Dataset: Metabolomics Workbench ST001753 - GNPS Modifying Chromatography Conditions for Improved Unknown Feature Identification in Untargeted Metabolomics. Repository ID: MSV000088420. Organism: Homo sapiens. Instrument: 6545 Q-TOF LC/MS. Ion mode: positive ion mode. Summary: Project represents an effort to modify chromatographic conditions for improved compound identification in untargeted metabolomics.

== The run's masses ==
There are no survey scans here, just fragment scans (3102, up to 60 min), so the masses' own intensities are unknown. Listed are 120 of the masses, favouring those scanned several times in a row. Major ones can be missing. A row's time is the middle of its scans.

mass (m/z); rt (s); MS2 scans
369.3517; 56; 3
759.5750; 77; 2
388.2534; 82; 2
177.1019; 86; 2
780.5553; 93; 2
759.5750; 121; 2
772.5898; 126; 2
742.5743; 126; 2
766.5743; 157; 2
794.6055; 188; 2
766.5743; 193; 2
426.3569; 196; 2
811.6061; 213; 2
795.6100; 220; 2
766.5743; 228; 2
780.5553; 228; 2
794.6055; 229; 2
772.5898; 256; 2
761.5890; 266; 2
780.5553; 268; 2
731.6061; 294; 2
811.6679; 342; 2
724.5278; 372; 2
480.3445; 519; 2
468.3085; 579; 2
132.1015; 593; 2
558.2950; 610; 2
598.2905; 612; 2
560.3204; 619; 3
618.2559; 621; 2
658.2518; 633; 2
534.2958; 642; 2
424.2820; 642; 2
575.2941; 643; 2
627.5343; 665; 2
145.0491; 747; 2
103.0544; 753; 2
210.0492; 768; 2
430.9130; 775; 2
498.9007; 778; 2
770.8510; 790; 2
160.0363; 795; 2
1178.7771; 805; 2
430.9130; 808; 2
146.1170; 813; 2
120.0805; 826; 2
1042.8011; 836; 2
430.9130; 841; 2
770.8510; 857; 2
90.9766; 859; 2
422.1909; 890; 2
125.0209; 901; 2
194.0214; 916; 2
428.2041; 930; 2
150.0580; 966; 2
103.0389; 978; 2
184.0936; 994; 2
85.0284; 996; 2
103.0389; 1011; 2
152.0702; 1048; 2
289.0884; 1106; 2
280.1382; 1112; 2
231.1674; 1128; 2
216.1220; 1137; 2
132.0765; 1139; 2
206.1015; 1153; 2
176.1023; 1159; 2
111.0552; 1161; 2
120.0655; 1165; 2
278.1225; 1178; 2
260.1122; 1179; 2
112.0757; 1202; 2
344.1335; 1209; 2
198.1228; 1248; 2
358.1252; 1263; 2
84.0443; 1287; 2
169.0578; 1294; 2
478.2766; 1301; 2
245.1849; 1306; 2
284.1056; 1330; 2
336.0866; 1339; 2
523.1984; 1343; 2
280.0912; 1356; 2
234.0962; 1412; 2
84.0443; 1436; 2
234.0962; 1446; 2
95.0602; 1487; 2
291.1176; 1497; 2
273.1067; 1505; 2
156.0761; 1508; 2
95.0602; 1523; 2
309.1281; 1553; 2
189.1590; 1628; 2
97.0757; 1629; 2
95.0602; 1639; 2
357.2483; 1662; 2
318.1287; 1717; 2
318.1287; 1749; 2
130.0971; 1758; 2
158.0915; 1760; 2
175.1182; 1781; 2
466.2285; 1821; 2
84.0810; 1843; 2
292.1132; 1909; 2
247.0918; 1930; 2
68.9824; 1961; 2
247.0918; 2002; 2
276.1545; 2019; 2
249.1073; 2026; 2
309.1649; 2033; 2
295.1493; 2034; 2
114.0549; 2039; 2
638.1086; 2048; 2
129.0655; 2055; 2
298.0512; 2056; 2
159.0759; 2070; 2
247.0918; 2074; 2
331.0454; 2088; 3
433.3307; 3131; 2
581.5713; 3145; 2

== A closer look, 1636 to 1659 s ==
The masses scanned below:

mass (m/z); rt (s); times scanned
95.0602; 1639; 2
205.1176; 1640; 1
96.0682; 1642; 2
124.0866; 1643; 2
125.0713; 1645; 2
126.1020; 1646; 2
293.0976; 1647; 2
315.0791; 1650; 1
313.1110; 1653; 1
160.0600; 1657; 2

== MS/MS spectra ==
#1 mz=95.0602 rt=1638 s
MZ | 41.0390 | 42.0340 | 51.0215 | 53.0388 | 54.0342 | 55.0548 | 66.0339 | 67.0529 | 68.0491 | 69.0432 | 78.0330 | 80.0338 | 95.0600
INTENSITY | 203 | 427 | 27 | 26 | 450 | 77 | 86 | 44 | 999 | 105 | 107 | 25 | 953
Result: Ion formula C5H7N2+; adduct and structure open. May be an in-source fragment.
Annotated peaks: 41.0390: C3H5+ (loss of C2H2N2) | 42.0340: C2H4N+ (loss of C3H3N) | 54.0342: C3H4N+ (loss of C2H3N) | 55.0548: C4H7+ (loss of CN2) | 66.0339: C4H4N+ (loss of CH3N) | 68.0491: C4H6N+ (loss of HCN) | 69.0432: C3H5N2+ (loss of C2H2) | 78.0330: C5H4N+ (loss of NH3) | 95.0600: C5H7N2+ precursor

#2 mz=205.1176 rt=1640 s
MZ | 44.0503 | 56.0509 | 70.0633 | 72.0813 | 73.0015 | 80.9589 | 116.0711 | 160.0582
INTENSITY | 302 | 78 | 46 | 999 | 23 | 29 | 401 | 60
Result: Ion C8H17N2O4+, likely [M+H]+ of C8H16N2O4; structure open.
Annotated peaks: 44.0503: C2H6N+ | 56.0509: C3H6N+ | 72.0813: C4H10N+ | 116.0711: C5H10NO2+ (loss of C3H7NO2)

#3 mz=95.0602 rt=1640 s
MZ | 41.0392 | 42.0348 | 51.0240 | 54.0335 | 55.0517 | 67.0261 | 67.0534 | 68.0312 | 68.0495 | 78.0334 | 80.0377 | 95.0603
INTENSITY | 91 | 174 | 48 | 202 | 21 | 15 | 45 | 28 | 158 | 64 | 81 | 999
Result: Ion formula C5H7N2+; adduct and structure open.
Annotated peaks: 41.0392: C3H5+ (loss of C2H2N2) | 42.0348: C2H4N+ (loss of C3H3N) | 51.0240: C4H3+ (loss of CH4N2) | 54.0335: C3H4N+ (loss of C2H3N) | 68.0495: C4H6N+ (loss of HCN) | 78.0334: C5H4N+ (loss of NH3) | 95.0603: C5H7N2+ precursor

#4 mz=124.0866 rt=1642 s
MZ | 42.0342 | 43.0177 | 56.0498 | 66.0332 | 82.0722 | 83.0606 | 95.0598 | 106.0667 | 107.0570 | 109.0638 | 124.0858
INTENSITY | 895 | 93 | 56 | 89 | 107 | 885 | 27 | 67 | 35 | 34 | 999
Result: Ion formula C6H10N3+; adduct and structure open.
Annotated peaks: 42.0342: C2H4N+ (loss of C4H6N2) | 56.0498: C3H6N+ (loss of C3H4N2) | 66.0332: C4H4N+ (loss of C2H6N2) | 83.0606: C4H7N2+ (loss of C2H3N) | 124.0858: C6H10N3+ precursor

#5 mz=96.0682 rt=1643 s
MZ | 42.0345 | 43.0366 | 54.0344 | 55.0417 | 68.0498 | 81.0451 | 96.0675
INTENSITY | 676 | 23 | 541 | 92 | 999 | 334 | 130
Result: By mass alone: 81.0451 C4H5N2+, 68.0498 C4H6N+, 54.0344 C3H4N+, 42.0345 C2H4N+. No confident formula. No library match.

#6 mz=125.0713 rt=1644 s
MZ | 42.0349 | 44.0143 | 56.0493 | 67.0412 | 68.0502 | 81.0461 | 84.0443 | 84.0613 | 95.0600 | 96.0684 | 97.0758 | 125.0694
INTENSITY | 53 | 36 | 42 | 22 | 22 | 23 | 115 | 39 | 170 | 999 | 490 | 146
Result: Ion C6H9N2O+, likely [M+H]+ of C6H8N2O; structure open.
Annotated peaks: 42.0349: C2H4N+ (loss of C4H5NO) | 56.0493: C3H6N+ (loss of C3H3NO) | 84.0443: C4H6NO+ (loss of C2H3N) | 95.0600: C5H7N2+ (loss of CH2O) | 97.0758: C5H9N2+ (loss of CO) | 125.0694: C6H9N2O+ precursor
Structure candidates for C6H8N2O [M+H]+, most likely first: 2-(3-methylimidazol-4-yl)acetaldehyde, Cn1cncc1CC=O (7%) | Cn1cnc(CC=O)c1 (7%) | not listed (86%)

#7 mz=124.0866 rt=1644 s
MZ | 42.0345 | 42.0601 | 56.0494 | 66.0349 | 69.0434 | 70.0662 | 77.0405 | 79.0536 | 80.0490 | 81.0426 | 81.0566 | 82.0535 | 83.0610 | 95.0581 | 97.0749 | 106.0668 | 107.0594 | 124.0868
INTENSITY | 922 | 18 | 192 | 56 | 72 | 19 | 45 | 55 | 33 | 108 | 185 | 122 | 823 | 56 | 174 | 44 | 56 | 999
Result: Ion formula C6H10N3+; adduct and structure open.
Annotated peaks: 42.0345: C2H4N+ (loss of C4H6N2) | 56.0494: C3H6N+ (loss of C3H4N2) | 66.0349: C4H4N+ (loss of C2H6N2) | 69.0434: C3H5N2+ (loss of C3H5N) | 83.0610: C4H7N2+ (loss of C2H3N) | 97.0749: C5H9N2+ (loss of HCN) | 107.0594: C6H7N2+ (loss of NH3) | 124.0868: C6H10N3+ precursor

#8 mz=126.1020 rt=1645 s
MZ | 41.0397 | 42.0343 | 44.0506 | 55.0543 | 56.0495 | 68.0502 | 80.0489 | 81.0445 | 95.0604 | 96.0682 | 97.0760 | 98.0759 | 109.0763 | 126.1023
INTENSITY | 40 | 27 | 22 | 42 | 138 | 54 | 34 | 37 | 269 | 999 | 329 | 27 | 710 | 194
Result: Ion C6H12N3+, likely [M+H]+ of C6H11N3; structure open.
Annotated peaks: 41.0397: C3H5+ (loss of C3H7N3) | 55.0543: C4H7+ (loss of C2H5N3) | 56.0495: C3H6N+ (loss of C3H6N2) | 68.0502: C4H6N+ (loss of C2H6N2) | 95.0604: C5H7N2+ (loss of CH5N) | 97.0760: C5H9N2+ (loss of CH3N) | 109.0763: C6H9N2+ (loss of NH3) | 126.1023: C6H12N3+ precursor
Structure candidates for C6H11N3 [M+H]+, most likely first: 3-methylhistamine, Cn1cncc1CCN (38%) | 1-Methylhistamine, Cn1cnc(CCN)c1 (5%) | not listed (57%)

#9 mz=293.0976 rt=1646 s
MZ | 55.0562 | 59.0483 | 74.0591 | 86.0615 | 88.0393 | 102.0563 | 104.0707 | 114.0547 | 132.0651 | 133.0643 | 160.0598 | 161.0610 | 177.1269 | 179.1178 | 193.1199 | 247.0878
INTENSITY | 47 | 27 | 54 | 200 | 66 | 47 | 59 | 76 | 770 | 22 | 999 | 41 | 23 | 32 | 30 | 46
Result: Level 2: EDTA | C10H16N2O8 | [M+H]+ | O=C(O)CN(CCN(CC(=O)O)CC(=O)O)CC(=O)O.
Annotated peaks: 74.0591: C3H8NO+ | 86.0615: C4H8NO+ | 88.0393: C3H6NO2+ | 102.0563: C4H8NO2+ | 104.0707: C4H10NO2+ | 114.0547: C5H8NO2+ | 132.0651: C5H10NO3+ | 133.0643: C9H9O+ | 160.0598: C6H10NO4+

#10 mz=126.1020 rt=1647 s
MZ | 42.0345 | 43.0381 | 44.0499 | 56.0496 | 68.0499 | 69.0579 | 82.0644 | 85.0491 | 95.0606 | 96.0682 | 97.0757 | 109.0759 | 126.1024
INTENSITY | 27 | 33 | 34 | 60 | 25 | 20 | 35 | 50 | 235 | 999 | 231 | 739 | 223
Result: Ion C6H12N3+, likely [M+H]+ of C6H11N3; structure open.
Annotated peaks: 56.0496: C3H6N+ (loss of C3H6N2) | 95.0606: C5H7N2+ (loss of CH5N) | 97.0757: C5H9N2+ (loss of CH3N) | 109.0759: C6H9N2+ (loss of NH3) | 126.1024: C6H12N3+ precursor
Structure candidates for C6H11N3 [M+H]+, most likely first: 3-methylhistamine, Cn1cncc1CCN (38%) | 1-Methylhistamine, Cn1cnc(CCN)c1 (5%) | not listed (57%)

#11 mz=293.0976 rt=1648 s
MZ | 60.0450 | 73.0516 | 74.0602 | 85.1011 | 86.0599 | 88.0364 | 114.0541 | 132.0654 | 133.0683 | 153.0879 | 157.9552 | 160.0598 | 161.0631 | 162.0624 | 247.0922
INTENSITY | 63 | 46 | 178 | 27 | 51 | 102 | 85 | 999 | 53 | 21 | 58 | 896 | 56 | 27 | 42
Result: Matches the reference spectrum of EDTA. Formula C10H16N2O8, ion [M+H]+, structure C(C(=O)O)N(CCN(CC(=O)O)CC(=O)O)CC(=O)O.
Annotated peaks: 60.0450: C2H6NO+ | 74.0602: C3H8NO+ | 86.0599: C4H8NO+ | 114.0541: C5H8NO2+ | 132.0654: C5H10NO3+ | 160.0598: C6H10NO4+ | 247.0922: C9H15N2O6+ (loss of CH2O2)

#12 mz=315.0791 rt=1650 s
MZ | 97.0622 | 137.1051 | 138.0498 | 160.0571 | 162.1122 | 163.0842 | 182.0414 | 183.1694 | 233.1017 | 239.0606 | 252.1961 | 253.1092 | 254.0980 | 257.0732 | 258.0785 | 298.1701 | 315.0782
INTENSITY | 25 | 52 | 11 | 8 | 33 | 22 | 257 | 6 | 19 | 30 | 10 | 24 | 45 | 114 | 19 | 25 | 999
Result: [M+Na]+ of C10H16N2O8; a weak lead is EDTA, O=C(O)CN(CCN(CC(=O)O)CC(=O)O)CC(=O)O or something close to it.
Annotated peaks: 97.0622: C4H10NaO+ | 137.1051: C6H14N2Na+ | 162.1122: C7H16NO3+ | 163.0842: C7H12N2NaO+ | 182.0414: C6H9NNaO4+ | 257.0732: C8H14N2NaO6+ (loss of C2H2O2) | 315.0782: C10H16N2NaO8+ precursor
Structure candidates for C10H16N2O8 [M+Na]+, most likely first: EDTA, O=C(O)CN(CCN(CC(=O)O)CC(=O)O)CC(=O)O (47%) | not listed (53%)

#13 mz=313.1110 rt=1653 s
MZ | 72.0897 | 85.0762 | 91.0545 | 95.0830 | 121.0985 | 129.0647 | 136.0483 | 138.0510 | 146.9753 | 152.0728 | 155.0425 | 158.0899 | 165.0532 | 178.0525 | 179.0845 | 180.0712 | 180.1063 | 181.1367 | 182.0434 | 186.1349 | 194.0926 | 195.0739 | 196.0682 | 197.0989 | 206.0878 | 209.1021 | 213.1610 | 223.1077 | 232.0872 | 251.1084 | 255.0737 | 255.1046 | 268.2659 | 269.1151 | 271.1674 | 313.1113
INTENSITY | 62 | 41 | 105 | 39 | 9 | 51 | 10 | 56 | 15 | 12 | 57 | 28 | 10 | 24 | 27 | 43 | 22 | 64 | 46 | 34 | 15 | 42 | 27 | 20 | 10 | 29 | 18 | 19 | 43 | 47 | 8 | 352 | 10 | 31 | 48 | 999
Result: By mass alone: 91.0545 C7H7+, 85.0762 C4H9N2+. No confident formula. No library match.

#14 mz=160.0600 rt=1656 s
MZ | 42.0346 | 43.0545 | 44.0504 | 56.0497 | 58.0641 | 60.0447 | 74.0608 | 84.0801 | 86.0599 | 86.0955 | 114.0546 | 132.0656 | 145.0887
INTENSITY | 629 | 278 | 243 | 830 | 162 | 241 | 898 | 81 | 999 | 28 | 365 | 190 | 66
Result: Ion formula C6H10NO4+; adduct and structure open.
Annotated peaks: 42.0346: C2H4N+ | 43.0545: C3H7+ | 44.0504: C2H6N+ | 56.0497: C3H6N+ | 58.0641: C3H8N+ | 60.0447: C2H6NO+ | 74.0608: C3H8NO+ (loss of C3H2O3) | 86.0599: C4H8NO+ (loss of C2H2O3) | 114.0546: C5H8NO2+ (loss of CH2O2) | 132.0656: C5H10NO3+ (loss of CO)

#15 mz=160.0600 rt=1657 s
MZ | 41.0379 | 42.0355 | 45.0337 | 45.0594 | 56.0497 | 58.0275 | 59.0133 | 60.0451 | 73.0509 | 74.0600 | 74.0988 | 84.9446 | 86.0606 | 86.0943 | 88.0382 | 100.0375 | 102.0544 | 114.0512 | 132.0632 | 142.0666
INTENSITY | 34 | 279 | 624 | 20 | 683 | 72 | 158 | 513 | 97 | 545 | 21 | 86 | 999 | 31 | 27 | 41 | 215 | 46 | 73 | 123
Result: Ion formula C6H10NO4+; adduct and structure open.
Annotated peaks: 45.0337: C2H5O+ | 56.0497: C3H6N+ | 58.0275: C2H4NO+ | 59.0133: C2H3O2+ | 60.0451: C2H6NO+ | 74.0600: C3H8NO+ (loss of C3H2O3) | 86.0606: C4H8NO+ (loss of C2H2O3) | 102.0544: C4H8NO2+ (loss of C2H2O2)

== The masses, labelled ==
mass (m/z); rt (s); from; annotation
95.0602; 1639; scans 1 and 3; C5H7N2+
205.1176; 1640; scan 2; probably C8H16N2O4 [M+H]+
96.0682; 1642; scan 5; no label
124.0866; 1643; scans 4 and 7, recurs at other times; C6H10N3+ (perhaps background, or a peak's tail)
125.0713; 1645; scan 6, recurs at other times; probably C6H8N2O [M+H]+ (perhaps background, or a peak's tail)
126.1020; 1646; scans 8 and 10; probably C6H11N3 [M+H]+
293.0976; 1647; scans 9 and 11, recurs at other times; putatively EDTA, C10H16N2O8 [M+H]+, usually a lab contaminant (perhaps background, or a peak's tail)
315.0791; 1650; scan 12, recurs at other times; tentatively EDTA or an isomer, C10H16N2O8 [M+Na]+, usually a lab contaminant (perhaps background, or a peak's tail)
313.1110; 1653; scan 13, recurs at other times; no label (perhaps background, or a peak's tail)
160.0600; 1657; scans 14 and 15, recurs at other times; C6H10NO4+ (perhaps background, or a peak's tail)